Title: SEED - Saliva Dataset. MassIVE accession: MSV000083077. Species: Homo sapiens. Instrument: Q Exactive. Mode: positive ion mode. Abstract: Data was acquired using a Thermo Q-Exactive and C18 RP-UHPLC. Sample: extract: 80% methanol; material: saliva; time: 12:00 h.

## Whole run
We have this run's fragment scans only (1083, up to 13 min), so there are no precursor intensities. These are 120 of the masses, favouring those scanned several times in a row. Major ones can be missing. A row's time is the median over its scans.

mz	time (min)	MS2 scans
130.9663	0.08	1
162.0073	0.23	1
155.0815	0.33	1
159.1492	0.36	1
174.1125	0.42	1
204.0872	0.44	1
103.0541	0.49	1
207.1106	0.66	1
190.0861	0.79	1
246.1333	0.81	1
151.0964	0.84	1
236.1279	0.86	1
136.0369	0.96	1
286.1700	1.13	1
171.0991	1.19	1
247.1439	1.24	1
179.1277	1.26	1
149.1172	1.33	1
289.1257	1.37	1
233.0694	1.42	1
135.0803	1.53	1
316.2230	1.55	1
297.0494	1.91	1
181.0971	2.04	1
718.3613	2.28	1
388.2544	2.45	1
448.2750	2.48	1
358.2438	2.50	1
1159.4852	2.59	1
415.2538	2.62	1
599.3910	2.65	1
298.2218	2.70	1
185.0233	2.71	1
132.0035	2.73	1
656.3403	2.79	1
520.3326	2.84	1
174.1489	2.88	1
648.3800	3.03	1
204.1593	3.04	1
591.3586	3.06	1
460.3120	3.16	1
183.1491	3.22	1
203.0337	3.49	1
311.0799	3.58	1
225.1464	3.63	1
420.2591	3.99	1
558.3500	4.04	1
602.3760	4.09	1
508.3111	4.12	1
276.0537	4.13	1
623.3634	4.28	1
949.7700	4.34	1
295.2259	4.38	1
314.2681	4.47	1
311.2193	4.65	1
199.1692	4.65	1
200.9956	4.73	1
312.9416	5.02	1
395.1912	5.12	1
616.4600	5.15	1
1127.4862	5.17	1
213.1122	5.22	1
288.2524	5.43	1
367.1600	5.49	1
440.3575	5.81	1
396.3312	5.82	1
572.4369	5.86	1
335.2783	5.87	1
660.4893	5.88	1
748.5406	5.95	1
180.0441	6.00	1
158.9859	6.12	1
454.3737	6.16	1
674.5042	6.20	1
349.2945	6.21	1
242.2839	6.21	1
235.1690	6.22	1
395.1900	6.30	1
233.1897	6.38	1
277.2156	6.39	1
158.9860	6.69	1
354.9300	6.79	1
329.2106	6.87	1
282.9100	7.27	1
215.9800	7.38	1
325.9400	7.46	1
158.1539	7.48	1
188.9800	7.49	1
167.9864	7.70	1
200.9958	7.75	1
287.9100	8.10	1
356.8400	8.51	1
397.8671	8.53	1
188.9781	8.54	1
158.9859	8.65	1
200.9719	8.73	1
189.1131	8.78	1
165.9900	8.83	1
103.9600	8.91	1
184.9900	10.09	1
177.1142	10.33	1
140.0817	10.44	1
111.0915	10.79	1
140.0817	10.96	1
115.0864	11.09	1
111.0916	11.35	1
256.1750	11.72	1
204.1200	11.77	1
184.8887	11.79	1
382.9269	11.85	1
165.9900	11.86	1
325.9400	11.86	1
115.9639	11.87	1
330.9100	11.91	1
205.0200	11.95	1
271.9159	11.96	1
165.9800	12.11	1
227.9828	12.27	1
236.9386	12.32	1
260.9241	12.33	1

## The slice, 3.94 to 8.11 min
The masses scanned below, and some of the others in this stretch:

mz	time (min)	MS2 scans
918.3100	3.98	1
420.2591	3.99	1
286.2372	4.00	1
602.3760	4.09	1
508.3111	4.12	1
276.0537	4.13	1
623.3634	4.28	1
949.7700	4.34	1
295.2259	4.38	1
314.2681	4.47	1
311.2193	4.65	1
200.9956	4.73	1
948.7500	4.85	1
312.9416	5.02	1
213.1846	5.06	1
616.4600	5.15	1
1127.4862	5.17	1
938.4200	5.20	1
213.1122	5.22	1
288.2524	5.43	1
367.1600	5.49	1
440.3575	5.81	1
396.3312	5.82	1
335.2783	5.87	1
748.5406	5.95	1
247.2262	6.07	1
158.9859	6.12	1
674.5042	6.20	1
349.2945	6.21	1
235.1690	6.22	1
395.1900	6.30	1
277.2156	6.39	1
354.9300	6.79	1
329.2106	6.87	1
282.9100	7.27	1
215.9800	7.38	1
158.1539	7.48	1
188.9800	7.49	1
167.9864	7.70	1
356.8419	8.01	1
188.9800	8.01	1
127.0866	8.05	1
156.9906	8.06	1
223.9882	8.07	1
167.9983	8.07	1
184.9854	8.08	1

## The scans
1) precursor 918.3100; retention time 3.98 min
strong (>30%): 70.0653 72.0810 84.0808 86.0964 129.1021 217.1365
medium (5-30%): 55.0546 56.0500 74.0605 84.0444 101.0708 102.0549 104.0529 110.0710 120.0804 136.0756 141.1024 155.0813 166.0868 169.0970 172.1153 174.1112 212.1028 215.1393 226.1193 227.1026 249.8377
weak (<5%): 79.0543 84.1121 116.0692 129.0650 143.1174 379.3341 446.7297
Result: Fragments with one fitting formula: 169.0970 C8H13N2O2+, 166.0868 C9H12NO2+, 155.0813 C7H11N2O2+, 141.1024 C7H13N2O+, 136.0756 C8H10NO+, 129.1021 C6H13N2O+, 120.0804 C8H10N+, 110.0710 C5H8N3+, 102.0549 C4H8NO2+, 101.0708 C4H9N2O+, 86.0964 C5H12N+, 84.0808 C5H10N+, 84.0444 C4H6NO+, 74.0605 C3H8NO+, 72.0810 C4H10N+, 70.0653 C4H8N+, 56.0500 C3H6N+, 55.0546 C4H7+.

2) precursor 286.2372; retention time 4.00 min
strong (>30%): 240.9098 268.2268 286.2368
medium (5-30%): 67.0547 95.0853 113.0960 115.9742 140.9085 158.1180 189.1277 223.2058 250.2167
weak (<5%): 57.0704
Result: Best ion formula, uncertain: C16H32NO3+. (p = 0.76).
Fragment ions: 286.2368 = C16H32NO3+ (precursor); 268.2268 = C16H30NO2+; 250.2167 = C16H28NO+; 223.2058 = C15H27O+; 158.1180 = C8H16NO2+; 113.0960 = C7H13O+; 95.0853 = C7H11+; 67.0547 = C5H7+; 57.0704 = C4H9+

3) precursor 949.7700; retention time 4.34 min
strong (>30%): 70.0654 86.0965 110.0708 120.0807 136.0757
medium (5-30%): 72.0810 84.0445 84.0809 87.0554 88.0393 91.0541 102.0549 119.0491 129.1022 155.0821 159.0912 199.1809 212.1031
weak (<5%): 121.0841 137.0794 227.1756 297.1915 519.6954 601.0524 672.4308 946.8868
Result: Fragments with one fitting formula: 159.0912 C10H11N2+, 155.0821 C7H11N2O2+, 136.0757 C8H10NO+, 129.1022 C6H13N2O+, 120.0807 C8H10N+, 110.0708 C5H8N3+, 102.0549 C4H8NO2+, 91.0541 C7H7+, 88.0393 C3H6NO2+, 87.0554 C3H7N2O+, 86.0965 C5H12N+, 84.0809 C5H10N+, 84.0445 C4H6NO+, 72.0810 C4H10N+, 70.0654 C4H8N+.

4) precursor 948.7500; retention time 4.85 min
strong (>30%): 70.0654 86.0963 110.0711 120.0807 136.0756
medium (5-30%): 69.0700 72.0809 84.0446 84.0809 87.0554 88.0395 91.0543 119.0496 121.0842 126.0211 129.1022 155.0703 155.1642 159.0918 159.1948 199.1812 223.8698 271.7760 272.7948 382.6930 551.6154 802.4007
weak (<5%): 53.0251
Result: Fragments with one fitting formula: 159.0918 C10H11N2+, 155.0703 C8H11O3+, 136.0756 C8H10NO+, 129.1022 C6H13N2O+, 120.0807 C8H10N+, 110.0711 C5H8N3+, 91.0543 C7H7+, 88.0395 C3H6NO2+, 87.0554 C3H7N2O+, 86.0963 C5H12N+, 84.0809 C5H10N+, 84.0446 C4H6NO+, 72.0809 C4H10N+, 70.0654 C4H8N+, 69.0700 C5H9+.

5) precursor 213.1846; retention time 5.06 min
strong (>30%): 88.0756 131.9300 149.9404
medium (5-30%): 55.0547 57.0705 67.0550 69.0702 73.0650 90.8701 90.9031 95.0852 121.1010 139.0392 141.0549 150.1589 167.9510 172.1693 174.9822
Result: Best ion formula, uncertain: C13H25O2+. Some main peaks are unassigned, so the spectrum may be mixed.

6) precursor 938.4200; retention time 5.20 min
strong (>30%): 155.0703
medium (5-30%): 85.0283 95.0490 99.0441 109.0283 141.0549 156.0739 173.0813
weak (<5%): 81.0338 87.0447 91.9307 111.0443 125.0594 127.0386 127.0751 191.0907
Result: Fragments with one fitting formula: 155.0703 C8H11O3+, 141.0549 C7H9O3+, 109.0283 C6H5O2+, 99.0441 C5H7O2+, 95.0490 C6H7O+, 85.0283 C4H5O2+.

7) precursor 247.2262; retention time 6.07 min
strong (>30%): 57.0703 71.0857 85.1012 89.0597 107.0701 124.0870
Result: Ion formula C14H31O3+; adduct and structure open. (p = 0.99). Class: Organooxygen compounds.
Fragment ions: 107.0701 = C4H11O3+; 85.1012 = C6H13+; 71.0857 = C5H11+; 57.0703 = C4H9+

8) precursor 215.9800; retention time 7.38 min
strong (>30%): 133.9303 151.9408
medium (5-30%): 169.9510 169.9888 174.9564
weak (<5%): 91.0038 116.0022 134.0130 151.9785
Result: Reads as inorganic or metal-containing ion. (p = 0.80)

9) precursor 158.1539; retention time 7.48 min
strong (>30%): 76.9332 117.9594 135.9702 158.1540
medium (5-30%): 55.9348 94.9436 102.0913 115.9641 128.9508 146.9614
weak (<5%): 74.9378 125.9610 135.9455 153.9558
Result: Best ion formula, uncertain: C9H20NO+. Some main peaks are unassigned, so the spectrum may be mixed.

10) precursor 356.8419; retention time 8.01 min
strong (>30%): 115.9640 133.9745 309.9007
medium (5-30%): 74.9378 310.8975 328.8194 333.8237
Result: Reads as inorganic or metal-containing ion. (p = 0.80)

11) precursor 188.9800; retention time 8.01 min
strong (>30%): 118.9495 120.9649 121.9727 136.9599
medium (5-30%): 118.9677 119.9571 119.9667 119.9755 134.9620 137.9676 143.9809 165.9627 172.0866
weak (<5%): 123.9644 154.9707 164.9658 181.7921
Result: Reads as inorganic or metal-containing ion. (p = 0.80)

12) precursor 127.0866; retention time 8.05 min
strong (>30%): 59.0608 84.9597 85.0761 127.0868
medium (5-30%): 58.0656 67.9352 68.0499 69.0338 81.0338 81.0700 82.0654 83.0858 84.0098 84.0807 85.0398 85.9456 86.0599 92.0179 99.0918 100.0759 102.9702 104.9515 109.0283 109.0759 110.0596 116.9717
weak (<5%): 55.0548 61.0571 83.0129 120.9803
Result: [M+H]+ of C6H10N2O; best candidate, uncertain: 2,4-dimethyl-4,5-dihydro-1H-pyrimidin-6-one, CC1=NC(C)CC(=O)N1. (p = 0.61).
Structure candidates for C6H10N2O [M+H]+, most likely first: 2,4-dimethyl-4,5-dihydro-1H-pyrimidin-6-one, CC1=NC(C)CC(=O)N1: 61%; 2-methyl-1,4,5,6-tetrahydro-1,3-diazepin-7-one, CC1=NCCCC(=O)N1: 4%; none of these: 35%
Fragment ions: 127.0868 = C6H11N2O+ (precursor); 110.0596 = C6H8NO+; 109.0759 = C6H9N2+; 100.0759 = C5H10NO+; 99.0918 = C5H11N2+; 86.0599 = C4H8NO+; 85.0761 = C4H9N2+; 85.0398 = C3H5N2O+; 84.0807 = C5H10N+; 82.0654 = C5H8N+; 81.0338 = C5H5O+; 69.0338 = C4H5O+; 68.0499 = C4H6N+; 59.0608 = C2H7N2+; 58.0656 = C3H8N+; 55.0548 = C4H7+

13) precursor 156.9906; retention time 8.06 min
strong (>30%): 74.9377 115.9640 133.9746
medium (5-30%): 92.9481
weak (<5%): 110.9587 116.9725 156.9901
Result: Reads as inorganic or metal-containing ion. (p = 0.80)

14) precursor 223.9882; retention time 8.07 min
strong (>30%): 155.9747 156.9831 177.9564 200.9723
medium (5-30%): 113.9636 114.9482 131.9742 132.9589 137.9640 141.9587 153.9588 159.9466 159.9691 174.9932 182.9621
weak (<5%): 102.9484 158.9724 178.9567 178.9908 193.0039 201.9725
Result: Reads as inorganic or metal-containing ion. (p = 0.80)

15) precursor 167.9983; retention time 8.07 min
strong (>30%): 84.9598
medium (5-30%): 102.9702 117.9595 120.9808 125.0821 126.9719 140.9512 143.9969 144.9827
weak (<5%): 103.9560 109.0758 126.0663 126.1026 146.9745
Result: Reads as inorganic or metal-containing ion. (p = 0.80)

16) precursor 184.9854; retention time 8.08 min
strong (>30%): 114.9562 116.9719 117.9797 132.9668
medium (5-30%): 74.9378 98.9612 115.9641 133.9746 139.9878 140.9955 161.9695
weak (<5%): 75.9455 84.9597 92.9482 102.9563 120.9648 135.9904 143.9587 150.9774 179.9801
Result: Reads as inorganic or metal-containing ion. (p = 0.80)

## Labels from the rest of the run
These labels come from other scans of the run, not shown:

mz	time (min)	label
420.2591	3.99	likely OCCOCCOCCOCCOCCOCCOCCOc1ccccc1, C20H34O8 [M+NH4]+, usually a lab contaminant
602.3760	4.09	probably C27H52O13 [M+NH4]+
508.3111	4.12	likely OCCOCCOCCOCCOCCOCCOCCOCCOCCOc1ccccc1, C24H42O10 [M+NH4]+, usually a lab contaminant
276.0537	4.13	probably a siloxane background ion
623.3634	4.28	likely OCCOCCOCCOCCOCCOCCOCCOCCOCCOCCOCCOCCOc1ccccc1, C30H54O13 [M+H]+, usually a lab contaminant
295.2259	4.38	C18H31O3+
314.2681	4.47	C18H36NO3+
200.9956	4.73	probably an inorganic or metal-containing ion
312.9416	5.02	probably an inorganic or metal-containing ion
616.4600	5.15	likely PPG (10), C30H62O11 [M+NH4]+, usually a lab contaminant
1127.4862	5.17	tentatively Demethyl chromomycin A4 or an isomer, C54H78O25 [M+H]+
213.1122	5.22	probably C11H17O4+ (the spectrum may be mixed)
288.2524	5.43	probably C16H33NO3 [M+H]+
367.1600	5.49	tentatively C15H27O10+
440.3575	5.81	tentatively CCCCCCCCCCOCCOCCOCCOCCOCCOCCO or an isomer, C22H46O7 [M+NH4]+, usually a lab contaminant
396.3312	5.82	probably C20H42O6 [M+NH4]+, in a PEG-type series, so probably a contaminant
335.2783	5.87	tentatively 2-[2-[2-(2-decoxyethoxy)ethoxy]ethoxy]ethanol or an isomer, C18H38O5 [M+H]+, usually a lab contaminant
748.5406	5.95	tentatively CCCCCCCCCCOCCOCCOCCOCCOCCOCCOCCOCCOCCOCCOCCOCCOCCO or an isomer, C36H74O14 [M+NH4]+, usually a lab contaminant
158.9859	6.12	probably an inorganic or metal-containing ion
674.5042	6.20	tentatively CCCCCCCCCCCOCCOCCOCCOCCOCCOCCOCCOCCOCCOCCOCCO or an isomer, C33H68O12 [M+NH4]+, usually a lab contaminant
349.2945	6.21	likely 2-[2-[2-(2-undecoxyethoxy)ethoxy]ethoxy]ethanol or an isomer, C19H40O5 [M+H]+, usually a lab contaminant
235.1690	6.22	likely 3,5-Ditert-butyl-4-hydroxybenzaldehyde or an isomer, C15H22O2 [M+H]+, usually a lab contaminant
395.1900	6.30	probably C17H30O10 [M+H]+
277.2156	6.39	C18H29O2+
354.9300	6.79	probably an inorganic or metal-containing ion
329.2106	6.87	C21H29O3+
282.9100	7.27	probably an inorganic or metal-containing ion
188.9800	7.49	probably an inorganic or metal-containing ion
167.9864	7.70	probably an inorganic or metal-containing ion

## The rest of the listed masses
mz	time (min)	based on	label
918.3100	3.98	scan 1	not assigned
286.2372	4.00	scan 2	tentatively C16H32NO3+
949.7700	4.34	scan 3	not assigned
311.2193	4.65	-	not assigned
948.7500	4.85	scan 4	not assigned
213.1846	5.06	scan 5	tentatively C13H25O2+ (the spectrum may be mixed)
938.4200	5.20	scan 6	not assigned
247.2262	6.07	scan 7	C14H31O3+
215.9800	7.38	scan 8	probably an inorganic or metal-containing ion
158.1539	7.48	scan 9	tentatively C9H20NO+ (the spectrum may be mixed)
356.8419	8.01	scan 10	probably an inorganic or metal-containing ion
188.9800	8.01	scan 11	probably an inorganic or metal-containing ion
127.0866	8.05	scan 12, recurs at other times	tentatively 2,4-dimethyl-4,5-dihydro-1H-pyrimidin-6-one, C6H10N2O [M+H]+ (perhaps background, or a peak's tail)
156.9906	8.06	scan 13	probably an inorganic or metal-containing ion
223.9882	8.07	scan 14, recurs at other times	probably an inorganic or metal-containing ion (perhaps background, or a peak's tail)
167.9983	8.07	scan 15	probably an inorganic or metal-containing ion
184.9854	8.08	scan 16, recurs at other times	probably an inorganic or metal-containing ion (perhaps background, or a peak's tail)